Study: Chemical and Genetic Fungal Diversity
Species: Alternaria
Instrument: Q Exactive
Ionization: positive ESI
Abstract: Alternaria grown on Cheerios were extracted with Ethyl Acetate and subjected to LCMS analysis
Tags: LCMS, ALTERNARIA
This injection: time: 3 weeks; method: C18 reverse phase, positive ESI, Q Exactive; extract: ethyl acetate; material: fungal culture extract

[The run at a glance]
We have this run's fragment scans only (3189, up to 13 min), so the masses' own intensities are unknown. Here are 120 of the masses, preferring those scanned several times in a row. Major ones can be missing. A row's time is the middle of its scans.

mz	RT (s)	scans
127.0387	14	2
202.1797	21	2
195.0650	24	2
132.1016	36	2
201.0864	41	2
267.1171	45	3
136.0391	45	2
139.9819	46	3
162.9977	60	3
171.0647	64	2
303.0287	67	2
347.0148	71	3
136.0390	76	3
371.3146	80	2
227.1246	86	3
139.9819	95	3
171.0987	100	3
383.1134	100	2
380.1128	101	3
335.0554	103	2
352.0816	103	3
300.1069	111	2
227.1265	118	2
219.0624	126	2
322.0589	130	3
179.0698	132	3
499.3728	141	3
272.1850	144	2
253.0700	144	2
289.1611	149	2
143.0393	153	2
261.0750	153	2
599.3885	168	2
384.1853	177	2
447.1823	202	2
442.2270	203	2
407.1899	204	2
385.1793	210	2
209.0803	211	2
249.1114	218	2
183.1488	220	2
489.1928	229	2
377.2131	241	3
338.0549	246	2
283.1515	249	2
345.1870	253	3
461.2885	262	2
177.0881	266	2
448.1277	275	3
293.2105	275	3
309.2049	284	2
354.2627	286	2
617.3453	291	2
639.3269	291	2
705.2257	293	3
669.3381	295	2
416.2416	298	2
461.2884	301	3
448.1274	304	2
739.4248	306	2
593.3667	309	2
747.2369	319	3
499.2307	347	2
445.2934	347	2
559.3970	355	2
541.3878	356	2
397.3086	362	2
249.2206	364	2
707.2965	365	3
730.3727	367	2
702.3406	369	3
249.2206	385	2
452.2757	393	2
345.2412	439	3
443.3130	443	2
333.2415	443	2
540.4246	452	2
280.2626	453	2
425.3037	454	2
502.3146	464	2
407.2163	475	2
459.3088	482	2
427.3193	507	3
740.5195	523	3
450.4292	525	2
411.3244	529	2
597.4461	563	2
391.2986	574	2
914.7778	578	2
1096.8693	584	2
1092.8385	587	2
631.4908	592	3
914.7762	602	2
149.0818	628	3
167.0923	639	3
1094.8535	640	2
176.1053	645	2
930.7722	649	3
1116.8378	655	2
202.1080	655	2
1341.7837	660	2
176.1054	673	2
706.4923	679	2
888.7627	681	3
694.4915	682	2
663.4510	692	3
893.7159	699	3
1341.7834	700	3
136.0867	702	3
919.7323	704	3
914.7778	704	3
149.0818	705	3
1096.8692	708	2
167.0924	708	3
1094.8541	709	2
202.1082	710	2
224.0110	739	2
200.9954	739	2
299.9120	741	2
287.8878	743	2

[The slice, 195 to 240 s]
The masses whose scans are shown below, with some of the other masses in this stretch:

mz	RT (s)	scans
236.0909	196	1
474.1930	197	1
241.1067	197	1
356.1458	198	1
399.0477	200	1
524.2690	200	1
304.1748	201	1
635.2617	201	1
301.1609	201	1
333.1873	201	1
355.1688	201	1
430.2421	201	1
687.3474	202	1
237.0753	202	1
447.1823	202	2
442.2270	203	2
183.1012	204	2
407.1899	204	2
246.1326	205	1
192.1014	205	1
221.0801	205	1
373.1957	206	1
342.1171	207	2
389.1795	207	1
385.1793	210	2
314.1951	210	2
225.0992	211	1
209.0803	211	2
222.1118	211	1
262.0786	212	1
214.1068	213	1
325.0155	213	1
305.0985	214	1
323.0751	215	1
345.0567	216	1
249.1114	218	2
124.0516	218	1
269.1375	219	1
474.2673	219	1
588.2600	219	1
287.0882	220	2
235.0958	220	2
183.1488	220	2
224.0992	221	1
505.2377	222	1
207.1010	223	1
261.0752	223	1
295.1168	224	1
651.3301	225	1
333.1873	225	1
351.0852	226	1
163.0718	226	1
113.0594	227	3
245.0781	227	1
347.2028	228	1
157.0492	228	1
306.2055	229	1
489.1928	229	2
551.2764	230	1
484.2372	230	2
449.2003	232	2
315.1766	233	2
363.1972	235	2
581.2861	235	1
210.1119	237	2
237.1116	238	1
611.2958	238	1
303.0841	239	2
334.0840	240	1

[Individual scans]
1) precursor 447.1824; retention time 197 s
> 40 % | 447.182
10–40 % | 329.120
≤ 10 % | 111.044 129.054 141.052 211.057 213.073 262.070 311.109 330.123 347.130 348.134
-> Ion C18H32NaO11+, likely [M+Na]+ of C18H32O11; structure open. Another ion of the same compound would help confirm this. Estimated probability 0.93.
Annotated peaks:
  111.044 C6H7O2+
  129.054 C6H9O3+
  141.052 C5H10NaO3+
  211.057 C8H12NaO5+
  213.073 C8H14NaO5+
  311.109 C13H20NaO7+
  329.120 C13H22NaO8+
  347.130 C13H24NaO9+
  447.182 C18H32NaO11+ (precursor)

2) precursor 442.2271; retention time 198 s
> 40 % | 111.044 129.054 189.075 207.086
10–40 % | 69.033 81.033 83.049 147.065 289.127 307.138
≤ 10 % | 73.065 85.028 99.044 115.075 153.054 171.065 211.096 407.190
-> Comes out with scan 1, and together they fit one molecule, C18H32O11, as [M+Na]+ there and [M+NH4]+ here. That would make the ion C18H36NO11+.
Annotated peaks:
  69.033 C4H5O+
  73.065 C4H9O+
  81.033 C5H5O+
  83.049 C5H7O+
  85.028 C4H5O2+
  99.044 C5H7O2+
  111.044 C6H7O2+
  115.075 C6H11O2+
  129.054 C6H9O3+
  147.065 C6H11O4+
  153.054 C8H9O3+
  171.065 C8H11O4+
  189.075 C8H13O5+
  207.086 C8H15O6+
  211.096 C11H15O4+
  307.138 C13H23O8+
  407.190 C18H31O10+ loss of H2O + NH3

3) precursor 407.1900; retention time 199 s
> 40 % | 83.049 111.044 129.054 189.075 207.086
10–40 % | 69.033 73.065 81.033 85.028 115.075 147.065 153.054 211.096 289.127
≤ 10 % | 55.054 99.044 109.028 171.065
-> Composition C18H31O10+; not identified further. Estimated probability 0.99.
Annotated peaks:
  55.054 C4H7+
  69.033 C4H5O+
  73.065 C4H9O+
  81.033 C5H5O+
  83.049 C5H7O+
  85.028 C4H5O2+
  99.044 C5H7O2+
  109.028 C6H5O2+
  111.044 C6H7O2+
  115.075 C6H11O2+
  129.054 C6H9O3+
  147.065 C6H11O4+
  153.054 C8H9O3+
  171.065 C8H11O4+
  189.075 C8H13O5+
  207.086 C8H15O6+
  211.096 C11H15O4+
  289.127 C13H21O7+

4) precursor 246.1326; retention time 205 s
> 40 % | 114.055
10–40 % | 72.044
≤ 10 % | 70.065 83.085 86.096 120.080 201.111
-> Composition C11H20NO5+; not identified further. Estimated probability 0.99. Likely class: Carboxylic acids and derivatives.
Annotated peaks:
  70.065 C4H8N+
  72.044 C3H6NO+
  83.085 C6H11+
  114.055 C5H8NO2+
  120.080 C8H10N+
  201.111 C10H17O4+ loss of CH3NO

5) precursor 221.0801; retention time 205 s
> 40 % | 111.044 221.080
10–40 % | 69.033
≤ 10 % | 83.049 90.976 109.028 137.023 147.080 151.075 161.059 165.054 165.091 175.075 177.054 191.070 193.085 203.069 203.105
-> Composition C12H13O4+; not identified further. Estimated probability 0.99.
Annotated peaks:
  69.033 C4H5O+
  83.049 C5H7O+
  109.028 C6H5O2+
  111.044 C6H7O2+
  137.023 C7H5O3+ loss of C5H8O
  147.080 C10H11O+ loss of C2H2O3
  151.075 C9H11O2+ loss of C3H2O2
  161.059 C10H9O2+ loss of C2H4O2
  165.054 C9H9O3+ loss of C3H4O
  165.091 C10H13O2+ loss of C2O2
  175.075 C11H11O2+ loss of CH2O2
  177.054 C10H9O3+ loss of C2H4O
  191.070 C11H11O3+ loss of CH2O
  193.085 C11H13O3+ loss of CO
  203.069 C12H11O3+ loss of H2O
  221.080 C12H13O4+ (precursor)

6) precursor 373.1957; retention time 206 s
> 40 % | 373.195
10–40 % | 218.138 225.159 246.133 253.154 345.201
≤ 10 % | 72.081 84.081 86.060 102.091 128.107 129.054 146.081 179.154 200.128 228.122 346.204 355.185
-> Ion C17H29N2O7+, likely [M+H]+ of C17H28N2O7; structure open. Estimated probability 0.84.
Annotated peaks:
  72.081 C4H10N+
  84.081 C5H10N+
  86.060 C4H8NO+
  102.091 C5H12NO+
  128.107 C7H14NO+
  129.054 C6H9O3+
  146.081 C6H12NO3+
  179.154 C11H19N2+
  200.128 C10H18NO3+
  218.138 C10H20NO4+
  225.159 C12H21N2O2+
  228.122 C11H18NO4+
  246.133 C11H20NO5+
  253.154 C13H21N2O3+
  345.201 C16H29N2O6+ loss of CO
  355.185 C17H27N2O6+ loss of H2O
  373.195 C17H29N2O7+ (precursor)

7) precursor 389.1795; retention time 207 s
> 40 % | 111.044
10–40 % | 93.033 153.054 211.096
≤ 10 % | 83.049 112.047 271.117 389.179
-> Composition C18H29O9+; not identified further. Estimated probability 0.94.
Annotated peaks:
  83.049 C5H7O+
  93.033 C6H5O+
  111.044 C6H7O2+
  153.054 C8H9O3+
  211.096 C11H15O4+
  389.179 C18H29O9+ (precursor)

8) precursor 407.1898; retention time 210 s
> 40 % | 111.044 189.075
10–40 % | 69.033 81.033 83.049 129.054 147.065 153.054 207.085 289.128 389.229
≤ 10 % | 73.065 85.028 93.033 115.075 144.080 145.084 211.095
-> Composition C18H31O10+; not identified further. Estimated probability 0.99.
Annotated peaks:
  69.033 C4H5O+
  73.065 C4H9O+
  81.033 C5H5O+
  83.049 C5H7O+
  85.028 C4H5O2+
  93.033 C6H5O+
  111.044 C6H7O2+
  115.075 C6H11O2+
  129.054 C6H9O3+
  147.065 C6H11O4+
  153.054 C8H9O3+
  189.075 C8H13O5+
  207.085 C8H15O6+
  211.095 C11H15O4+
  289.128 C13H21O7+

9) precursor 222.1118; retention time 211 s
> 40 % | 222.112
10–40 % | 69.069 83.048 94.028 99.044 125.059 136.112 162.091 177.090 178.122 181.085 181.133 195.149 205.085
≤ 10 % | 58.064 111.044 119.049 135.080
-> Composition C12H16NO3+; not identified further. Estimated probability 1.00.
Annotated peaks:
  58.064 C3H8N+
  69.069 C5H9+
  83.048 C5H7O+
  94.028 C5H4NO+
  99.044 C5H7O2+
  111.044 C6H7O2+
  119.049 C8H7O+
  125.059 C7H9O2+ loss of C5H7NO
  135.080 C9H11O+ loss of C3H5NO2
  136.112 C9H14N+ loss of C3H2O3
  162.091 C10H12NO+ loss of C2H4O2
  177.090 C11H13O2+ loss of CH3NO
  178.122 C11H16NO+ loss of CO2
  181.085 C10H13O3+ loss of C2H3N
  205.085 C12H13O3+ loss of NH3
  222.112 C12H16NO3+ (precursor)

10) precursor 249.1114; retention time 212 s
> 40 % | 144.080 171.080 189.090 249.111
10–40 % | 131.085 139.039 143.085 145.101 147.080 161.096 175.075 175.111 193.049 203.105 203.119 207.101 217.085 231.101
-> Composition C14H17O4+; not identified further. Estimated probability 1.00.
Annotated peaks:
  131.085 C10H11+
  139.039 C7H7O3+
  143.085 C11H11+
  145.101 C11H13+
  147.080 C10H11O+
  161.096 C11H13O+ loss of C3H4O3
  171.080 C12H11O+ loss of C2H6O3
  175.075 C11H11O2+ loss of C3H6O2
  175.111 C12H15O+ loss of C2H2O3
  189.090 C12H13O2+ loss of C2H4O2
  193.049 C10H9O4+ loss of C4H8
  203.105 C13H15O2+ loss of CH2O2
  207.101 C12H15O3+ loss of C2H2O
  217.085 C13H13O3+ loss of CH4O
  231.101 C14H15O3+ loss of H2O
  249.111 C14H17O4+ (precursor)
Possible structures for C14H16O4 [M+H]+ (probability):
  nigerapyrone D, COc1cc(C=CC(C)=CC(C)=O)oc(=O)c1C 14%
  COc1cc(=O)oc(C=CC(C)=CC(C)=O)c1C (in silico) 9%
  COc1cc(C(C)=CC=CC(C)=O)oc(=O)c1C (in silico) 4%
  none of these 73%

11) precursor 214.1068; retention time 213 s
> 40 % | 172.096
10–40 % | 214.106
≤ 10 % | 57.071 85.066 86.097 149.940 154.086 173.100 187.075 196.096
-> Composition C10H16NO4+; not identified further. Estimated probability 1.00.
Annotated peaks:
  172.096 C8H14NO3+ loss of C2H2O
  196.096 C10H14NO3+ loss of H2O
  214.106 C10H16NO4+ (precursor)

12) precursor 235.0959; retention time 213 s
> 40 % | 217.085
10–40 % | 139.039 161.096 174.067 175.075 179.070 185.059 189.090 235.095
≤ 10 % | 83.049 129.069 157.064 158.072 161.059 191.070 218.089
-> Composition C13H15O4+; not identified further. Estimated probability 1.00.
Annotated peaks:
  83.049 C5H7O+
  129.069 C10H9+
  139.039 C7H7O3+ loss of C6H8O
  161.096 C11H13O+ loss of C2H2O3
  174.067 C11H10O2+•
  175.075 C11H11O2+ loss of C2H4O2
  179.070 C10H11O3+ loss of C3H4O
  185.059 C12H9O2+
  189.090 C12H13O2+ loss of CH2O2
  191.070 C11H11O3+ loss of C2H4O
  217.085 C13H13O3+ loss of H2O
  235.095 C13H15O4+ (precursor)

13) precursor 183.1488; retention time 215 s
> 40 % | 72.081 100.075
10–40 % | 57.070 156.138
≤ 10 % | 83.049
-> Composition C10H19N2O+; not identified further. Estimated probability 1.00.
Annotated peaks:
  57.070 C4H9+
  72.081 C4H10N+
  83.049 C5H7O+
  100.075 C5H10NO+ loss of C5H9N
  156.138 C9H18NO+ loss of HCN

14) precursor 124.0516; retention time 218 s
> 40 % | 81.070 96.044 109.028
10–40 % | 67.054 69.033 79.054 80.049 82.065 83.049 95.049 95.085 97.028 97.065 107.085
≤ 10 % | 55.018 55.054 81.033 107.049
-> Low-mass fragments fit 109.028 C6H5O2+, 107.049 C7H7O+, 97.028 C5H5O2+, 96.044 C5H6NO+, 95.049 C6H7O+, 83.049 C5H7O+, 81.033 C5H5O+, 80.049 C5H6N+, 79.054 C6H7+, 69.033 C4H5O+, 67.054 C5H7+, 55.054 C4H7+, 55.018 C3H3O+. No formula scored well. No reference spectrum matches.

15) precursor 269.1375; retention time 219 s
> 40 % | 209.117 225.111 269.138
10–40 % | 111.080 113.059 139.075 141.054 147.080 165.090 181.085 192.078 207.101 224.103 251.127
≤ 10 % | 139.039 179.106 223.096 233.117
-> Composition C14H21O5+; not identified further. Estimated probability 1.00.
Annotated peaks:
  111.080 C7H11O+
  113.059 C6H9O2+
  139.039 C7H7O3+
  139.075 C8H11O2+
  141.054 C7H9O3+
  147.080 C10H11O+
  165.090 C10H13O2+
  179.106 C11H15O2+ loss of C3H6O3
  181.085 C10H13O3+ loss of C4H8O2
  192.078 C11H12O3+•
  207.101 C12H15O3+ loss of C2H6O2
  209.117 C12H17O3+ loss of C2H4O2
  223.096 C12H15O4+ loss of C2H6O
  224.103 C12H16O4+•
  225.111 C12H17O4+ loss of C2H4O
  233.117 C14H17O3+ loss of 2 H2O
  251.127 C14H19O4+ loss of H2O
  269.138 C14H21O5+ (precursor)

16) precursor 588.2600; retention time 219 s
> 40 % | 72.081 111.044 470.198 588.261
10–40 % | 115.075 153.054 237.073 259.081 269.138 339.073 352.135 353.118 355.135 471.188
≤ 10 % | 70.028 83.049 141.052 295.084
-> Low-mass fragments fit 153.054 C8H9O3+, 115.075 C6H11O2+, 111.044 C6H7O2+, 83.049 C5H7O+, 72.081 C4H10N+. No formula scored well. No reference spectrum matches.

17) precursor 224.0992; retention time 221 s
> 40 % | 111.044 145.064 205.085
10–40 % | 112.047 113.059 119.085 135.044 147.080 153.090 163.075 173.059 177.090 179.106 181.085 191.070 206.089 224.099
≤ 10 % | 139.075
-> Ion C12H15O4+, likely [M+H]+ of C12H14O4; structure open. What was isolated is the M+1 isotope of that ion. Estimated probability 0.87.

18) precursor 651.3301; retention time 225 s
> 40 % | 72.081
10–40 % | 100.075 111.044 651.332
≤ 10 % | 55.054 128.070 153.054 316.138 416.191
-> Low-mass fragments fit 128.070 C6H10NO2+, 111.044 C6H7O2+, 100.075 C5H10NO+, 72.081 C4H10N+, 55.054 C4H7+. Ranked ion formulas (unconfirmed): C29H51N2O14+ 0.17. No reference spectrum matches.

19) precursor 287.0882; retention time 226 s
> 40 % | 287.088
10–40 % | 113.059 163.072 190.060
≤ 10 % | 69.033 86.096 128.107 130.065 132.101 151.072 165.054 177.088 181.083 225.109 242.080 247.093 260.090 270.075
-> Low-mass fragments fit 132.101 C6H14NO2+, 128.107 C7H14NO+, 113.059 C6H9O2+, 86.096 C5H12N+, 69.033 C4H5O+. Possible markers: 86.096 (leucine or isoleucine immonium). No formula scored well. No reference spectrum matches.

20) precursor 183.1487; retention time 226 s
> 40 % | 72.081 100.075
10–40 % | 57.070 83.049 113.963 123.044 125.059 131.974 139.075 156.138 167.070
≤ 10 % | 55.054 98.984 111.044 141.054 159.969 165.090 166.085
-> Tentative composition C10H19N2O+. The call may need more than this one scan. Estimated probability 0.77.
Annotated peaks:
  55.054 C4H7+
  57.070 C4H9+
  72.081 C4H10N+
  83.049 C5H7O+
  100.075 C5H10NO+ loss of C5H9N
  156.138 C9H18NO+ loss of HCN

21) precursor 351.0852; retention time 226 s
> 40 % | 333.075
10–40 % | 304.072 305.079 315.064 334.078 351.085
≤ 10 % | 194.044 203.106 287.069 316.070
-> Ion C20H15O6+, likely [M+H]+ of C20H14O6; structure open. Estimated probability 0.87.
Annotated peaks:
  287.069 C19H11O3+ loss of CH2O2 + H2O
  304.072 C19H12O4+•
  305.079 C19H13O4+ loss of CH2O2
  315.064 C20H11O4+ loss of 2 H2O
  333.075 C20H13O5+ loss of H2O
  351.085 C20H15O6+ (precursor)
Possible structures for C20H14O6 [M+H]+ (probability):
  4,7,8,9,10-pentahydroxy-8,9-dihydro-7H-perylen-3-one, O=C1C=Cc2c3ccc(O)c4c3c(c3ccc(O)c1c23)C(O)C(O)C4O 23%
  Stemphyltoxin II, O=C1CCC2(O)c3c(ccc(O)c31)-c1ccc(O)c3c1C2C1OC1C3=O 20%
  Alteichin, O=C1CC(O)C2c3c(ccc(O)c31)-c1ccc(O)c3c1C2(O)C=CC3=O 16%
  none of these 41%

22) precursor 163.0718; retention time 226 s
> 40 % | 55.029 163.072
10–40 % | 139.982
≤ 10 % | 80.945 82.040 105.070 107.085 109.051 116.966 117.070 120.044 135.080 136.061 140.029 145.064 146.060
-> Low-mass fragments fit 109.051 C4H5N4+, 82.040 C3H4N3+, 55.029 C2H3N2+. No formula scored well. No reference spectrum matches.

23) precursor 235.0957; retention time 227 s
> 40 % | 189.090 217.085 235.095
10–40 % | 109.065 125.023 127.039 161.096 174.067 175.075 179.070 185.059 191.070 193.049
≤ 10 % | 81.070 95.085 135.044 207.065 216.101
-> Ion C13H15O4+, likely [M+H]+ of C13H14O4; structure open. Estimated probability 0.81.
Annotated peaks:
  81.070 C6H9+
  95.085 C7H11+
  109.065 C7H9O+
  125.023 C6H5O3+
  127.039 C6H7O3+
  135.044 C8H7O2+
  161.096 C11H13O+ loss of C2H2O3
  174.067 C11H10O2+•
  175.075 C11H11O2+ loss of C2H4O2
  179.070 C10H11O3+ loss of C3H4O
  185.059 C12H9O2+
  189.090 C12H13O2+ loss of CH2O2
  191.070 C11H11O3+ loss of C2H4O
  193.049 C10H9O4+ loss of C3H6
  207.065 C11H11O4+ loss of C2H4
  217.085 C13H13O3+ loss of H2O
  235.095 C13H15O4+ (precursor)

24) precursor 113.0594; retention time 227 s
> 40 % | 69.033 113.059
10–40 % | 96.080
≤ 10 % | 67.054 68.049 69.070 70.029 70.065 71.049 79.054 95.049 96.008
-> Composition C6H9O2+; not identified further. May be an in-source fragment. Estimated probability 1.00.
Annotated peaks:
  67.054 C5H7+ loss of CH2O2
  69.033 C4H5O+ loss of C2H4O
  69.070 C5H9+ loss of CO2
  71.049 C4H7O+ loss of C2H2O
  95.049 C6H7O+ loss of H2O
  113.059 C6H9O2+ (precursor)

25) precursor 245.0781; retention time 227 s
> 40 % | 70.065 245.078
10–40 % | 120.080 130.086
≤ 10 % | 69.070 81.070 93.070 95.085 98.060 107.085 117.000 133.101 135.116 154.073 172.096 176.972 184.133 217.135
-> Low-mass fragments fit 133.101 C10H13+, 130.086 C6H12NO2+, 107.085 C8H11+, 98.060 C5H8NO+, 95.085 C7H11+, 93.070 C7H9+, 81.070 C6H9+, 70.065 C4H8N+, 69.070 C5H9+. Possible markers: 70.065 (proline immonium). No formula scored well. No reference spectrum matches.

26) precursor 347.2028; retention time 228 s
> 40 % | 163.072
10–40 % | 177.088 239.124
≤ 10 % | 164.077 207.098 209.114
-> Tentatively COCNc1nc(N(COC)COC)nc(N(COC)COC)n1 (C13H26N6O5, [M+H]+). Estimated probability 0.69. Likely class: Triazines.
Annotated peaks:
  163.072 C6H7N6+
  177.088 C7H9N6+
Possible structures for C13H26N6O5 [M+H]+ (probability):
  COCNc1nc(N(COC)COC)nc(N(COC)COC)n1 69%
  none of these 31%

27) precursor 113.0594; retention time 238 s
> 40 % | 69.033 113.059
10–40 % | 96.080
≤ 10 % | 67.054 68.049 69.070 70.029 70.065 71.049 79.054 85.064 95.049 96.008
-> Low-mass fragments fit 85.064 C5H9O+, 79.054 C6H7+, 70.029 C3H4NO+, 69.070 C5H9+, 69.033 C4H5O+, 68.049 C4H6N+, 67.054 C5H7+. No formula scored well. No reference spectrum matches.

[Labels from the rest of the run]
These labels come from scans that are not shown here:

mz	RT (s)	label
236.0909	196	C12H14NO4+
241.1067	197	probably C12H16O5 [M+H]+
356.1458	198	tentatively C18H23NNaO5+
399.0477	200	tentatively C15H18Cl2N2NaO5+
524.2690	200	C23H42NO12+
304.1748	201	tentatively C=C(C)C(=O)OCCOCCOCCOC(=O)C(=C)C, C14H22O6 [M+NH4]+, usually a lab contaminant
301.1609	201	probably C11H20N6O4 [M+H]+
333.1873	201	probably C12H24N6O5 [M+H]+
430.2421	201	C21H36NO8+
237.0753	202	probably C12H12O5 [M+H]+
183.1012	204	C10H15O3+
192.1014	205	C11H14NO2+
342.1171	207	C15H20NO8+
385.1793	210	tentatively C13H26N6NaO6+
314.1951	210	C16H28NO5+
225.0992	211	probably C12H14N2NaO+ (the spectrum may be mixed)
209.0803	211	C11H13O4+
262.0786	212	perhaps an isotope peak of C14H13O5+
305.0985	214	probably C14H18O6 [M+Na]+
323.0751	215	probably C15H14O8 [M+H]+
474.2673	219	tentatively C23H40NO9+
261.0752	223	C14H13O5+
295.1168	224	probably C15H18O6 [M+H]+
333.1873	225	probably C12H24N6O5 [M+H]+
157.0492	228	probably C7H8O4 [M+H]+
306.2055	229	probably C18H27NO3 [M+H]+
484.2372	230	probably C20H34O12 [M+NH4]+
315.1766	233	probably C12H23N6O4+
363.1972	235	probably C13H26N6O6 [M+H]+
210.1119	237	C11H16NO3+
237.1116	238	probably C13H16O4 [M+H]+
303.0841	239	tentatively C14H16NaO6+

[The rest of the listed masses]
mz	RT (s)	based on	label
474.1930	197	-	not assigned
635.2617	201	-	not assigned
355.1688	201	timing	probably [M+Na]+ of the molecule that gives 333.1873 (C12H24N6O5)
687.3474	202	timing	probably [2M+Na]+ of the molecule that gives 333.1873 (C12H24N6O5)
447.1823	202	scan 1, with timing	probably [M+Na]+ of the molecule that gives 442.2270 (C18H32O11)
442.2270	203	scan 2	probably C18H32O11 [M+NH4]+
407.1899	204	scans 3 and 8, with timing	probably [M+H-H2O]+ of the molecule that gives 442.2270 (C18H32O11)
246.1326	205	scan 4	C11H20NO5+
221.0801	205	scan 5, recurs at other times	C12H13O4+ (perhaps background, or a peak's tail)
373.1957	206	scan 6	probably C17H28N2O7 [M+H]+
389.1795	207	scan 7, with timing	probably [M+H-2H2O]+ of the molecule that gives 442.2270 (C18H32O11)
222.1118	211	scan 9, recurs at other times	C12H16NO3+ (perhaps background, or a peak's tail)
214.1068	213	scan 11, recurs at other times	C10H16NO4+ (perhaps background, or a peak's tail)
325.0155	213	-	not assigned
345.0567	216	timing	probably [M+Na]+ of the molecule that gives 323.0751 (C15H14O8)
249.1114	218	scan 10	C14H17O4+
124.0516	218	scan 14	not assigned
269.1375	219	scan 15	C14H21O5+
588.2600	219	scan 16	not assigned
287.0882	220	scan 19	not assigned
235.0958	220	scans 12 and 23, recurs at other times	probably C13H14O4 [M+H]+ (perhaps background, or a peak's tail)
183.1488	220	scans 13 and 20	C10H19N2O+
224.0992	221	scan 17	perhaps an isotope peak of C12H15O4+
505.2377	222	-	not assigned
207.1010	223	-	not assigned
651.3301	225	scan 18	not assigned
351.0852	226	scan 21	probably C20H14O6 [M+H]+
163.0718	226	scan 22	not assigned
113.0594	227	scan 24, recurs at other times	C6H9O2+ (perhaps background, or a peak's tail)
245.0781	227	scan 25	not assigned
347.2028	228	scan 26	tentatively COCNc1nc(N(COC)COC)nc(N(COC)COC)n1, C13H26N6O5 [M+H]+, usually a lab contaminant
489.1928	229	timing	probably [M+Na]+ of the molecule that gives 484.2372 (C20H34O12)
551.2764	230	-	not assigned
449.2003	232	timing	probably [M+H-H2O]+ of the molecule that gives 484.2372 (C20H34O12)
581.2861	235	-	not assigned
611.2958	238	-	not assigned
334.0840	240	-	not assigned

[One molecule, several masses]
- At 201 s, 3 masses probably come from one molecule, C12H24N6O5: 333.1873 [M+H]+, 355.1688 [M+Na]+ and 687.3474 [2M+Na]+.
- At 203 s, 4 masses probably come from one molecule, C18H32O11: 442.2270 [M+NH4]+, 447.1823 [M+Na]+, 407.1899 [M+H-H2O]+ and 389.1795 [M+H-2H2O]+.
- At 215 s, 2 masses probably come from one molecule, C15H14O8: 323.0751 [M+H]+ and 345.0567 [M+Na]+.
- At 230 s, 3 masses probably come from one molecule, C20H34O12: 484.2372 [M+NH4]+, 489.1928 [M+Na]+ and 449.2003 [M+H-H2O]+.